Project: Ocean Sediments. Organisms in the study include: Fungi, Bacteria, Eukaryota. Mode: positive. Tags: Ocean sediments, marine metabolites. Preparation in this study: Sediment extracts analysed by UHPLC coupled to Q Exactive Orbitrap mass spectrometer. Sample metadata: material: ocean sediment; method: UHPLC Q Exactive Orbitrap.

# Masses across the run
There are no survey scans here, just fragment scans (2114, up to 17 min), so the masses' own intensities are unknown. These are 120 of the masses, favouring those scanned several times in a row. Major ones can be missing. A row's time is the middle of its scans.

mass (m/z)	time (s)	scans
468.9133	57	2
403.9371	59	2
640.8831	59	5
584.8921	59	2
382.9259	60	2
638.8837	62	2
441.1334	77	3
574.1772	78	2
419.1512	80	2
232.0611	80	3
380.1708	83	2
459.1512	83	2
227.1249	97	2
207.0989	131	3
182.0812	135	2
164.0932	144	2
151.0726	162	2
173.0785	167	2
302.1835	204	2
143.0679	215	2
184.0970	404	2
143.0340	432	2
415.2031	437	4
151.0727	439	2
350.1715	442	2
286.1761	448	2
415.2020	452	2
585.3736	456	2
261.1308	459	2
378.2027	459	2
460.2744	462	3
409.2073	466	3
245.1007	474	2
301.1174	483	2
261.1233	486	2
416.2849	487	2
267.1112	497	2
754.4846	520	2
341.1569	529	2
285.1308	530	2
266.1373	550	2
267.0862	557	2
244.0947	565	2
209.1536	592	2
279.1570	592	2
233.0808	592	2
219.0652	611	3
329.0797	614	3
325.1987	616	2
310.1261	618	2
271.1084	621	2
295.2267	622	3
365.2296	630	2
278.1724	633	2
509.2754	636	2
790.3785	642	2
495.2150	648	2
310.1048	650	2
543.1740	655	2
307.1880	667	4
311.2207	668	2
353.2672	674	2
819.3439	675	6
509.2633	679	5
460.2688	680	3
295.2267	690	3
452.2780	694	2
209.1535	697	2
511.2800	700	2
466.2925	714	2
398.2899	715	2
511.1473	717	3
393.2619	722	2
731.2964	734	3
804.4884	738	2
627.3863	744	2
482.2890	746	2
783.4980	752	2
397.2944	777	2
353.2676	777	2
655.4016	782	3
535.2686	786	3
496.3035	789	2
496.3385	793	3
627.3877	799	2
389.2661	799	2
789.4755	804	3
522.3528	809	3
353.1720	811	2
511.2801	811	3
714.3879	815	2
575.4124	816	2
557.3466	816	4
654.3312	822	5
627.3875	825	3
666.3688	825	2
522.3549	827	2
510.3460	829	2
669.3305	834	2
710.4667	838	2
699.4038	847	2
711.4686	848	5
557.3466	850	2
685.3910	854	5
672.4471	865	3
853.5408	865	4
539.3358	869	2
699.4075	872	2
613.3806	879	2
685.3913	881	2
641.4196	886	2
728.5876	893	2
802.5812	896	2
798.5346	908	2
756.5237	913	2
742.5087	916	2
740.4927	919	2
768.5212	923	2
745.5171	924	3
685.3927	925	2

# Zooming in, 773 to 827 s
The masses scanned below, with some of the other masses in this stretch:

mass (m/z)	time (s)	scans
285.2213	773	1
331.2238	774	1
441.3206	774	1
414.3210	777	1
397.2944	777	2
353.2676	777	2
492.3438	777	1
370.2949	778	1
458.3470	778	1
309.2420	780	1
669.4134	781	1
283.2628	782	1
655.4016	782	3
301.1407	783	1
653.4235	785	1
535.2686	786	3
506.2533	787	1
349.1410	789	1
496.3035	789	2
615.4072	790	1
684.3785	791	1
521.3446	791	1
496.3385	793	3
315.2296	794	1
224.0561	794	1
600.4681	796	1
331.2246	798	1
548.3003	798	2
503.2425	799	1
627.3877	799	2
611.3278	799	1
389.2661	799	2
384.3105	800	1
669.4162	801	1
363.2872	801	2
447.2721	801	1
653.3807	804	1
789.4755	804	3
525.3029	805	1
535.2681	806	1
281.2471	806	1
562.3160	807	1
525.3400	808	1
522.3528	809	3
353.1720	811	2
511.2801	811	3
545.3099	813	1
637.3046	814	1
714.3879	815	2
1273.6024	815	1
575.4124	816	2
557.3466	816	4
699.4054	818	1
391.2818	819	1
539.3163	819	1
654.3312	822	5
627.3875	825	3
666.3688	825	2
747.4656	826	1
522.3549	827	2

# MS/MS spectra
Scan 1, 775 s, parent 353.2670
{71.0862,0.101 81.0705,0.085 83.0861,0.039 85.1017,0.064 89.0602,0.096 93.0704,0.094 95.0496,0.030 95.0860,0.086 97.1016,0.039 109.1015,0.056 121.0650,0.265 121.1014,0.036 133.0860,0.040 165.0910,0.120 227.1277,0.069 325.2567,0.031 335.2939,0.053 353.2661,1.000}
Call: Fragments with one fitting formula: 133.0860 C6H13O3+, 121.1014 C9H13+, 121.0650 C8H9O+, 109.1015 C8H13+, 97.1016 C7H13+, 95.0860 C7H11+, 95.0496 C6H7O+, 93.0704 C7H9+, 89.0602 C4H9O2+, 85.1017 C6H13+, 83.0861 C6H11+, 81.0705 C6H9+, 71.0862 C5H11+. Commonly read as 133.0860 (polyethylene glycol unit), 89.0602 (polyethylene glycol unit), though other structures fit.

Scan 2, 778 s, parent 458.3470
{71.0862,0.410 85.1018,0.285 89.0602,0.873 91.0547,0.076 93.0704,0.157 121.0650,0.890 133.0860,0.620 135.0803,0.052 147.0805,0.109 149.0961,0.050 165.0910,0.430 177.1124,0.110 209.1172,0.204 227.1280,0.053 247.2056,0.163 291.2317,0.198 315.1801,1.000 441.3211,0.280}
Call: Likely formula C25H44O6 ([M+NH4]+, ion C25H48NO6+). Class: Benzene and substituted derivatives.
Candidates for C25H44O6 [M+NH4]+, with the chance of each: CCCCCCC(C)(C)c1ccc(OCCOCCOCCOCCOCCO)cc1 (0.28) | CCCCCCCCCc1ccc(OCCOCCOCCOCCOCCO)cc1 (0.14) | something else (0.58)
Peaks: m/z 71.0862 C5H11+ | m/z 85.1018 C6H13+ | m/z 91.0547 C7H7+ | m/z 93.0704 C7H9+ | m/z 121.0650 C8H9O+ | m/z 135.0803 C9H11O+ | m/z 147.0805 C10H11O+ | m/z 149.0961 C10H13O+ | m/z 165.0910 C10H13O2+ | m/z 209.1172 C12H17O3+ | m/z 227.1280 C12H19O4+ | m/z 247.2056 C17H27O+ | m/z 315.1801 C16H27O6+ | m/z 441.3211 C25H45O6+

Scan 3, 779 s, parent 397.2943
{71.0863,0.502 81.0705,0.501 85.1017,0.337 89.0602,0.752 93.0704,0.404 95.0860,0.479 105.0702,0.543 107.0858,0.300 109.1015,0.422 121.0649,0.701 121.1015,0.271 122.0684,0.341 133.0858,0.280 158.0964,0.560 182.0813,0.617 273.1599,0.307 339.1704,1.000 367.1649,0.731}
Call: Likely formula C23H40O5 ([M+H]+, ion C23H41O5+). A better scan would help confirm this.
Candidates for C23H40O5 [M+H]+, with the chance of each: nonoxynol 4, CCCCCCCCCc1ccc(OCCOCCOCCOCCO)cc1 (0.23) | CCCCCCC(C)(C)c1ccc(OCCOCCOCCOCCO)cc1 (0.07) | something else (0.70)
Peaks: m/z 71.0863 C5H11+ | m/z 81.0705 C6H9+ | m/z 85.1017 C6H13+ | m/z 93.0704 C7H9+ | m/z 95.0860 C7H11+ | m/z 105.0702 C8H9+ | m/z 107.0858 C8H11+ | m/z 109.1015 C8H13+ | m/z 121.0649 C8H9O+ | m/z 121.1015 C9H13+

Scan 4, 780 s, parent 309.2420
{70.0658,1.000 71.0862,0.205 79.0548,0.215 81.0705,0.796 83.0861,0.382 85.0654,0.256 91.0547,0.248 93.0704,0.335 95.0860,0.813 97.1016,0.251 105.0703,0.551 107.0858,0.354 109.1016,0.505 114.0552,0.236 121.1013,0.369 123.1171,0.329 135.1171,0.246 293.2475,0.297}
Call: Fragments with one fitting formula: 135.1171 C10H15+, 123.1171 C9H15+, 121.1013 C9H13+, 109.1016 C8H13+, 107.0858 C8H11+, 105.0703 C8H9+, 97.1016 C7H13+, 95.0860 C7H11+, 93.0704 C7H9+, 91.0547 C7H7+, 85.0654 C5H9O+, 83.0861 C6H11+, 81.0705 C6H9+, 79.0548 C6H7+, 71.0862 C5H11+, 70.0658 C4H8N+. Commonly read as 91.0547 (benzyl or tropylium), 70.0658 (proline immonium), though other structures fit.

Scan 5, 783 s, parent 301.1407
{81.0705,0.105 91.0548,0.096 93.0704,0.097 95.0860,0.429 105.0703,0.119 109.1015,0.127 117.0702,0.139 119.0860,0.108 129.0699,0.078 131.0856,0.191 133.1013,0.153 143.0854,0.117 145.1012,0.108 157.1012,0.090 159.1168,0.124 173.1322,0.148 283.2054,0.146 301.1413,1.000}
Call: Likely formula C16H22O4 ([M+Na]+, ion C16H22NaO4+).
Peaks: m/z 81.0705 C6H9+ | m/z 91.0548 C7H7+ | m/z 93.0704 C7H9+ | m/z 95.0860 C7H11+ | m/z 105.0703 C8H9+ | m/z 109.1015 C8H13+ | m/z 117.0702 C9H9+ | m/z 119.0860 C9H11+ | m/z 129.0699 C10H9+ | m/z 131.0856 C10H11+ | m/z 133.1013 C10H13+ | m/z 143.0854 C11H11+ | m/z 145.1012 C11H13+ | m/z 157.1012 C12H13+ | m/z 159.1168 C12H15+ | m/z 173.1322 C13H17+ | m/z 301.1413 precursor

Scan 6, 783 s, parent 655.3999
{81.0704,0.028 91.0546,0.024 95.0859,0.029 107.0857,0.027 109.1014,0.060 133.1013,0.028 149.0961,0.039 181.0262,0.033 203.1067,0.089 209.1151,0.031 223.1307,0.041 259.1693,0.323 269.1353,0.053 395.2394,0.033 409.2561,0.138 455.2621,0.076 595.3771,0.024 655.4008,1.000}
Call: Likely formula C33H60O11 ([M+Na]+, ion C33H60NaO11+). A better scan would help confirm this.
Peaks: m/z 81.0704 C6H9+ | m/z 91.0546 C7H7+ | m/z 95.0859 C7H11+ | m/z 107.0857 C8H11+ | m/z 109.1014 C8H13+ | m/z 133.1013 C10H13+ | m/z 149.0961 C10H13O+ | m/z 203.1067 C13H15O2+ | m/z 209.1151 C10H18NaO3+ | m/z 223.1307 C11H20NaO3+ | m/z 259.1693 C17H23O2+ | m/z 409.2561 C21H38NaO6+ | m/z 455.2621 C22H40NaO8+ | m/z 655.4008 precursor

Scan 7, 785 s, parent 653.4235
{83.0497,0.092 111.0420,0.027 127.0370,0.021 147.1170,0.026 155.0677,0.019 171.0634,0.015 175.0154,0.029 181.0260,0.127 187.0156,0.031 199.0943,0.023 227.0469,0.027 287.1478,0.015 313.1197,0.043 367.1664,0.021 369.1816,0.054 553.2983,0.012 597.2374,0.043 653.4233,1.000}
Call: Fragments with one fitting formula: 147.1170 C11H15+, 83.0497 C5H7O+.

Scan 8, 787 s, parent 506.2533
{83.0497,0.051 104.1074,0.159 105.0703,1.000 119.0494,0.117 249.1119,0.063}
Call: Ion formula probably C30H36NO6+.
Peaks: m/z 83.0497 C5H7O+ | m/z 105.0703 C8H9+ | m/z 119.0494 C8H7O+ | m/z 249.1119 C14H17O4+

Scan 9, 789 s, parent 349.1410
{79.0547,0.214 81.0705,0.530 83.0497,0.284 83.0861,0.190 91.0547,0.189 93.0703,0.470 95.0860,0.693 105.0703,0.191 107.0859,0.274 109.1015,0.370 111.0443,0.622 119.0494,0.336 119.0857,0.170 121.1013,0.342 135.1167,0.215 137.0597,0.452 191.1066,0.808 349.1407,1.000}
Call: Fragments with one fitting formula: 135.1167 C10H15+, 121.1013 C9H13+, 119.0857 C9H11+, 111.0443 C6H7O2+, 109.1015 C8H13+, 107.0859 C8H11+, 105.0703 C8H9+, 95.0860 C7H11+, 93.0703 C7H9+, 91.0547 C7H7+, 83.0861 C6H11+, 83.0497 C5H7O+, 81.0705 C6H9+, 79.0547 C6H7+. Commonly read as 91.0547 (benzyl or tropylium), though other structures fit. Candidate ion formulas, none certain: C15H26O7P+, score 0.37; C20H22NaO4+, score 0.09. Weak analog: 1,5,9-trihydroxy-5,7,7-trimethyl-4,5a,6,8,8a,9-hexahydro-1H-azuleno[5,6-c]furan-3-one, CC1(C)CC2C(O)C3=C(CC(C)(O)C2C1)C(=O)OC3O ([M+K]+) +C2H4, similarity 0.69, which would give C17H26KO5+.

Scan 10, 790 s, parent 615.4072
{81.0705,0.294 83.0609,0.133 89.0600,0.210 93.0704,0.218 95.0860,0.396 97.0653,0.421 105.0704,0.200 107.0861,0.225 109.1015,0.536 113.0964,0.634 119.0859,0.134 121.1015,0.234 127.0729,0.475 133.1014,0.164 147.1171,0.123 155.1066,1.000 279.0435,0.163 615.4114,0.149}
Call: Ion formula probably C40H55O5+.
Peaks: m/z 81.0705 C6H9+ | m/z 93.0704 C7H9+ | m/z 95.0860 C7H11+ | m/z 97.0653 C6H9O+ | m/z 105.0704 C8H9+ | m/z 107.0861 C8H11+ | m/z 109.1015 C8H13+ | m/z 113.0964 C7H13O+ | m/z 119.0859 C9H11+ | m/z 121.1015 C9H13+ | m/z 133.1014 C10H13+ | m/z 147.1171 C11H15+ | m/z 155.1066 C9H15O2+ | m/z 615.4114 precursor

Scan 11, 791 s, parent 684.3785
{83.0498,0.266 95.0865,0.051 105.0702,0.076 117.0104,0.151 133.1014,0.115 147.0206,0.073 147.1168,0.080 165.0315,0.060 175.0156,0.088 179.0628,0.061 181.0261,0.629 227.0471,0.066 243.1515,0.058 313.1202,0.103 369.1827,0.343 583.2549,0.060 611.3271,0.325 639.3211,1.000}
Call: Precursor loses C2H7N to 639.3211. Fragments with one fitting formula: 147.1168 C11H15+, 133.1014 C10H13+, 105.0702 C8H9+, 83.0498 C5H7O+. Candidate ion formulas, none certain: C35H60NO8P2+, score 0.26.

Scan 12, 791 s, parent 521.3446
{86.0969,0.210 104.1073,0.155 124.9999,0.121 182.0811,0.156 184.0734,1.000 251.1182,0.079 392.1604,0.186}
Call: Fragments with one fitting formula: 104.1073 C5H14NO+, 86.0969 C5H12N+. Commonly read as 104.1073 (choline), though other structures fit.

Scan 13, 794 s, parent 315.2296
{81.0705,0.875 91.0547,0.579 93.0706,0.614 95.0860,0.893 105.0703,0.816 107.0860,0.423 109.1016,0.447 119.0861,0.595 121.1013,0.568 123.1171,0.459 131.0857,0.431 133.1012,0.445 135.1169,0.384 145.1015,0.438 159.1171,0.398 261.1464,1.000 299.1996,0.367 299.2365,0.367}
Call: Likely formula C19H32O2 ([M+Na]+, ion C19H32NaO2+).
Peaks: m/z 81.0705 C6H9+ | m/z 91.0547 C7H7+ | m/z 93.0706 C7H9+ | m/z 95.0860 C7H11+ | m/z 105.0703 C8H9+ | m/z 107.0860 C8H11+ | m/z 109.1016 C8H13+ | m/z 119.0861 C9H11+ | m/z 121.1013 C9H13+ | m/z 123.1171 C9H15+ | m/z 131.0857 C10H11+ | m/z 133.1012 C10H13+ | m/z 135.1169 C10H15+ | m/z 145.1015 C11H13+ | m/z 159.1171 C12H15+ | m/z 299.1996 C18H28NaO2+

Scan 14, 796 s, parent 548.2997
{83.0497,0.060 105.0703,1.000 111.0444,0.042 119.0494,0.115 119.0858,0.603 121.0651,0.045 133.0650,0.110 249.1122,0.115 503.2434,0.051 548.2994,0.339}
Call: Ion formula probably C33H42NO6+.
Peaks: m/z 83.0497 C5H7O+ | m/z 105.0703 C8H9+ | m/z 111.0444 C6H7O2+ | m/z 119.0494 C8H7O+ | m/z 119.0858 C9H11+ | m/z 121.0651 C8H9O+ | m/z 133.0650 C9H9O+ | m/z 249.1122 C14H17O4+ | m/z 503.2434 C31H35O6+ | m/z 548.2994 precursor

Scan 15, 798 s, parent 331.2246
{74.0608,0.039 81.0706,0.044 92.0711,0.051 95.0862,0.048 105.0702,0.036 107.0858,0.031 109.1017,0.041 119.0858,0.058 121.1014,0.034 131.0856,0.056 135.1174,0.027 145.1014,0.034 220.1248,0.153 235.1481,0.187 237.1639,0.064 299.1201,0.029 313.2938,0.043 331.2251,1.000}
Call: Fragments with one fitting formula: 135.1174 C10H15+, 131.0856 C10H11+, 121.1014 C9H13+, 119.0858 C9H11+, 109.1017 C8H13+, 107.0858 C8H11+, 105.0702 C8H9+, 95.0862 C7H11+, 92.0711 C3H10NO2+, 81.0706 C6H9+, 74.0608 C3H8NO+.

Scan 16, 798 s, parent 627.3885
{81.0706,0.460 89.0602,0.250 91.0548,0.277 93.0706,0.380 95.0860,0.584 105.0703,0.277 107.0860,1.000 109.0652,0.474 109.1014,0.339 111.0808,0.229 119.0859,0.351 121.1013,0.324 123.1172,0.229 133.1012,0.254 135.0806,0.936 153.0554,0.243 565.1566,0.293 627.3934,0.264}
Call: Fragments with one fitting formula: 153.0554 C8H9O3+, 135.0806 C9H11O+, 133.1012 C10H13+, 123.1172 C9H15+, 121.1013 C9H13+, 119.0859 C9H11+, 111.0808 C7H11O+, 109.1014 C8H13+, 109.0652 C7H9O+, 107.0860 C8H11+, 105.0703 C8H9+, 95.0860 C7H11+, 93.0706 C7H9+, 91.0548 C7H7+, 89.0602 C4H9O2+, 81.0706 C6H9+. Commonly read as 91.0548 (benzyl or tropylium), 89.0602 (polyethylene glycol unit), though other structures fit.

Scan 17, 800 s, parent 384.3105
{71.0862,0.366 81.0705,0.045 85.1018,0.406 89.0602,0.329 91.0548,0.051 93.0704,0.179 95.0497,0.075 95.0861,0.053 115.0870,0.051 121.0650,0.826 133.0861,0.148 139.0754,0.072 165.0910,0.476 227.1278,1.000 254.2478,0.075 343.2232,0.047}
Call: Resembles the [M+NH4]+ spectrum of MG 18:3 (m/z 370.2952); the precursor differs by +CH2. Ion C22H42NO4+, neutral C22H38O4. Reads as one more CH2 (methylated form or homolog). The formula is firmer than the structure.
Peaks: m/z 71.0862 C5H11+ | m/z 85.1018 C6H13+ | m/z 93.0704 C7H9+ | m/z 95.0497 C6H7O+ | m/z 121.0650 C8H9O+ | m/z 139.0754 C8H11O2+ | m/z 165.0910 C10H13O2+ | m/z 227.1278 C12H19O4+

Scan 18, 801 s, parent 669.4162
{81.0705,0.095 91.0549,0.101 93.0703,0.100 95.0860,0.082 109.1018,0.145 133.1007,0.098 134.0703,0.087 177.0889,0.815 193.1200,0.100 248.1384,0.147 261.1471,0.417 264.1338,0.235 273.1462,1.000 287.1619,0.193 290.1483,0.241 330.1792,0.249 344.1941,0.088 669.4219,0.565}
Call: Fragments with one fitting formula: 109.1018 C8H13+, 95.0860 C7H11+, 93.0703 C7H9+, 91.0549 C7H7+, 81.0705 C6H9+.

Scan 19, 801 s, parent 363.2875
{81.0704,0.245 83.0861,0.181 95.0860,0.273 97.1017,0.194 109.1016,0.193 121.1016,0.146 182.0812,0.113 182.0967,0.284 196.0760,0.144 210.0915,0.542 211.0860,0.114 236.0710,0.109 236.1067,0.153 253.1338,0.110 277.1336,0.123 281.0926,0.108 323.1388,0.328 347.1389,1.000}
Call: Fragments with one fitting formula: 121.1016 C9H13+, 109.1016 C8H13+, 97.1017 C7H13+, 95.0860 C7H11+, 83.0861 C6H11+, 81.0704 C6H9+.

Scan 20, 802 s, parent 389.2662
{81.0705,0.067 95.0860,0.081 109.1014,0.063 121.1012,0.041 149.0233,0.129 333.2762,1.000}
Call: Comes out with scan 17, and the two masses fit one molecule, C22H38O4, as [M+NH4]+ there and [M+Na]+ here. That would make the ion C22H38NaO4+.
Peaks: m/z 81.0705 C6H9+ | m/z 95.0860 C7H11+ | m/z 109.1014 C8H13+ | m/z 121.1012 C9H13+ | m/z 333.2762 C20H38NaO2+

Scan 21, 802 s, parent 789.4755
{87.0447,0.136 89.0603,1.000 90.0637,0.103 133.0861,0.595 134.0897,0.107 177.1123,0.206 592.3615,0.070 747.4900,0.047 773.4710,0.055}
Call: Likely formula C42H70O12 ([M+Na]+, ion C42H70NaO12+). This ion alone may not settle the call.
Peaks: m/z 87.0447 C4H7O2+

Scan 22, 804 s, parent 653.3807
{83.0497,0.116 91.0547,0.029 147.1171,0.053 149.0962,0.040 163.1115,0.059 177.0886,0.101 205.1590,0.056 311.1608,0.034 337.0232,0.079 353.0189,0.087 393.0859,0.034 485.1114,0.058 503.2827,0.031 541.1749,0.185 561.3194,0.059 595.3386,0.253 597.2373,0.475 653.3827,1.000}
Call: Fragments with one fitting formula: 149.0962 C10H13O+, 147.1171 C11H15+, 91.0547 C7H7+, 83.0497 C5H7O+.

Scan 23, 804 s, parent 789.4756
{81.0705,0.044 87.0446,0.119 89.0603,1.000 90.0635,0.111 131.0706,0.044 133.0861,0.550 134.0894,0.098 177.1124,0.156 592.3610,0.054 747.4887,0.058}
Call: Likely formula C42H70O12 ([M+Na]+, ion C42H70NaO12+). This ion alone may not settle the call.
Peaks: m/z 81.0705 C6H9+ | m/z 87.0446 C4H7O2+ | m/z 131.0706 C6H11O3+

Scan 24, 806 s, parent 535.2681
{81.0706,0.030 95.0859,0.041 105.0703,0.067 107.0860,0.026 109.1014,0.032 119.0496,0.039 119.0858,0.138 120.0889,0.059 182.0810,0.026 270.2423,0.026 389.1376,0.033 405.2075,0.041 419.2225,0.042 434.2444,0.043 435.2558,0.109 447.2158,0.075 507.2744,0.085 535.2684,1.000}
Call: Precursor loses CO to 507.2744. Fragments with one fitting formula: 119.0858 C9H11+, 109.1014 C8H13+, 107.0860 C8H11+, 105.0703 C8H9+, 95.0859 C7H11+, 81.0706 C6H9+.

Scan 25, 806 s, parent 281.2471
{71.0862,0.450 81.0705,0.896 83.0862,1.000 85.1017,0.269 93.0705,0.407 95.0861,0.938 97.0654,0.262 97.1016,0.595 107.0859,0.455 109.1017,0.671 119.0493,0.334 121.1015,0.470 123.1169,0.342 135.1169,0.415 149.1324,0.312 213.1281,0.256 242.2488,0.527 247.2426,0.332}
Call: Ion formula C18H33O2+; adduct and structure open.
Peaks: m/z 71.0862 C5H11+ | m/z 81.0705 C6H9+ | m/z 83.0862 C6H11+ | m/z 85.1017 C6H13+ | m/z 93.0705 C7H9+ | m/z 95.0861 C7H11+ | m/z 97.0654 C6H9O+ | m/z 97.1016 C7H13+ | m/z 107.0859 C8H11+ | m/z 109.1017 C8H13+ | m/z 121.1015 C9H13+ | m/z 123.1169 C9H15+ | m/z 135.1169 C10H15+ | m/z 149.1324 C11H17+

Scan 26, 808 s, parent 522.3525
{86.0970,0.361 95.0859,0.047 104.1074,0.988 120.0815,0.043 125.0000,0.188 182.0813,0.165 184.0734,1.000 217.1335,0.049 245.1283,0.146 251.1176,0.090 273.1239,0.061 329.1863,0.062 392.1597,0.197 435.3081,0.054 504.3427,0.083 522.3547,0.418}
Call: Fragments with one fitting formula: 104.1074 C5H14NO+, 86.0970 C5H12N+. Commonly read as 104.1074 (choline), though other structures fit.

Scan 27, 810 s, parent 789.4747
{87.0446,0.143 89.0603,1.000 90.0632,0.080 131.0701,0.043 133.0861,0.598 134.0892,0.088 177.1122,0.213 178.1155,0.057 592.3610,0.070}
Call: Fragments with one fitting formula: 133.0861 C6H13O3+, 89.0603 C4H9O2+, 87.0446 C4H7O2+. Commonly read as 133.0861 (polyethylene glycol unit), 89.0603 (polyethylene glycol unit), though other structures fit.

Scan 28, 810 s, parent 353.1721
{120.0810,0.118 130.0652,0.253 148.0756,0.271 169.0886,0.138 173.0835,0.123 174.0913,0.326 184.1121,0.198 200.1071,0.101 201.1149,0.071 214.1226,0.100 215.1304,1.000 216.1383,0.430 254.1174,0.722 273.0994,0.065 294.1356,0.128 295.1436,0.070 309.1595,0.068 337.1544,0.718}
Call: Reads as calcium adduct ion (CaC13H31NO7+).

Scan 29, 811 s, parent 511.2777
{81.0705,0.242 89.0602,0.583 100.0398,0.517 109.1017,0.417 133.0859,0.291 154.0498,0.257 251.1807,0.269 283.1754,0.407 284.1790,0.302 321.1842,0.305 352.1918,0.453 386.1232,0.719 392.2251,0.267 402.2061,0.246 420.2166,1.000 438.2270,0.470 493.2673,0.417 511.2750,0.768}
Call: Precursor loses H2O to 493.2673, C3H9NO2 to 420.2166. Fragments with one fitting formula: 154.0498 C7H8NO3+, 133.0859 C6H13O3+, 109.1017 C8H13+, 100.0398 C4H6NO2+, 89.0602 C4H9O2+, 81.0705 C6H9+. Commonly read as 133.0859 (polyethylene glycol unit), 89.0602 (polyethylene glycol unit), though other structures fit.

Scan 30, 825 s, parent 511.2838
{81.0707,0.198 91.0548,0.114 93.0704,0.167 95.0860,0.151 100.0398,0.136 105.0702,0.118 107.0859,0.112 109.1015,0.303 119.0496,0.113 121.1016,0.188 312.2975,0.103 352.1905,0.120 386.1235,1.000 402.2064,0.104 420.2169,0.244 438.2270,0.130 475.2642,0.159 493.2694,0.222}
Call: Precursor loses 2 H2O to 475.2642. Fragments with one fitting formula: 121.1016 C9H13+, 109.1015 C8H13+, 107.0859 C8H11+, 105.0702 C8H9+, 100.0398 C4H6NO2+, 95.0860 C7H11+, 93.0704 C7H9+, 91.0548 C7H7+.

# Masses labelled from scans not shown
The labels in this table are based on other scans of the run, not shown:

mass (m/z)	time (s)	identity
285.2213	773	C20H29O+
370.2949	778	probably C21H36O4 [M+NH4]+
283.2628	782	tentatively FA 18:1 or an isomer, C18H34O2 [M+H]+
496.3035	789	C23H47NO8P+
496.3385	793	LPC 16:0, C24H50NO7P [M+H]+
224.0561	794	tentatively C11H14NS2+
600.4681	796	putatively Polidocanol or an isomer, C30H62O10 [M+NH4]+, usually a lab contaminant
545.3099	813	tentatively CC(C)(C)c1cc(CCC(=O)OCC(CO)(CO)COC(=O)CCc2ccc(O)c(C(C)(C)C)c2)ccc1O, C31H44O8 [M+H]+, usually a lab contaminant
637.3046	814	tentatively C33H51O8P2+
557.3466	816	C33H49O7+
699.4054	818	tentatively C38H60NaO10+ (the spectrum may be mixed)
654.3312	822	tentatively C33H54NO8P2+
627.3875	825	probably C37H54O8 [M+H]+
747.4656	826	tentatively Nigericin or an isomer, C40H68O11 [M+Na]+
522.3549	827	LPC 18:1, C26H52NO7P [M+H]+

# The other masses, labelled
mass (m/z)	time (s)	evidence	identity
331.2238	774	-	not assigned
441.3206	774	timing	probably [M+H]+ of the molecule that gives 458.3470 (C25H44O6)
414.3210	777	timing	probably [M+NH4]+ of the molecule that gives 397.2944 (C23H40O5)
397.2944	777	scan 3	probably C23H40O5 [M+H]+
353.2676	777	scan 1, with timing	probably [M+H]+ of the molecule that gives 370.2949 (C21H36O4)
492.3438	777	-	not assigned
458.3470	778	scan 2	probably C25H44O6 [M+NH4]+
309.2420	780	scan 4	not assigned
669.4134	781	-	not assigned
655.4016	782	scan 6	probably C33H60O11 [M+Na]+
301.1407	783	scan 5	probably C16H22O4 [M+Na]+
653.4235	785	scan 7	not assigned
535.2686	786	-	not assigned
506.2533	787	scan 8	tentatively C30H36NO6+
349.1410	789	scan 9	not assigned
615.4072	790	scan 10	tentatively C40H55O5+
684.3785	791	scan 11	not assigned
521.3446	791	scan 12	not assigned
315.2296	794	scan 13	probably C19H32O2 [M+Na]+
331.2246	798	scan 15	not assigned
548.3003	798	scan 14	tentatively C33H42NO6+
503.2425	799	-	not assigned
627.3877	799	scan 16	not assigned
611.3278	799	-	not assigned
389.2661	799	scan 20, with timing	probably [M+Na]+ of the molecule that gives 384.3105 (C22H38O4)
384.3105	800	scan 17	probably C22H38O4 [M+NH4]+
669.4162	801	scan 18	not assigned
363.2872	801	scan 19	not assigned
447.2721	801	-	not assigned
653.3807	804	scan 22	not assigned
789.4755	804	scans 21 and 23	probably C42H70O12 [M+Na]+
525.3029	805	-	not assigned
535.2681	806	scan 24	not assigned
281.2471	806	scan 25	C18H33O2+
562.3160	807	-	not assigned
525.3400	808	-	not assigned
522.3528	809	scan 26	not assigned
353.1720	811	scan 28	probably a calcium adduct ion
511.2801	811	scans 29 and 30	not assigned
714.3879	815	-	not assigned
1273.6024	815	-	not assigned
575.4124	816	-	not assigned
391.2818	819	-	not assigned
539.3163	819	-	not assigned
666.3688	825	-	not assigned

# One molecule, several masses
- At 777 s, 2 masses probably come from one molecule, C23H40O5: 397.2944 [M+H]+ and 414.3210 [M+NH4]+.
- At 778 s, 2 masses probably come from one molecule, C21H36O4: 370.2949 [M+NH4]+ and 353.2676 [M+H]+.
- At 778 s, 2 masses probably come from one molecule, C25H44O6: 458.3470 [M+NH4]+ and 441.3206 [M+H]+.
- At 800 s, 2 masses probably come from one molecule, C22H38O4: 384.3105 [M+NH4]+ and 389.2661 [M+Na]+.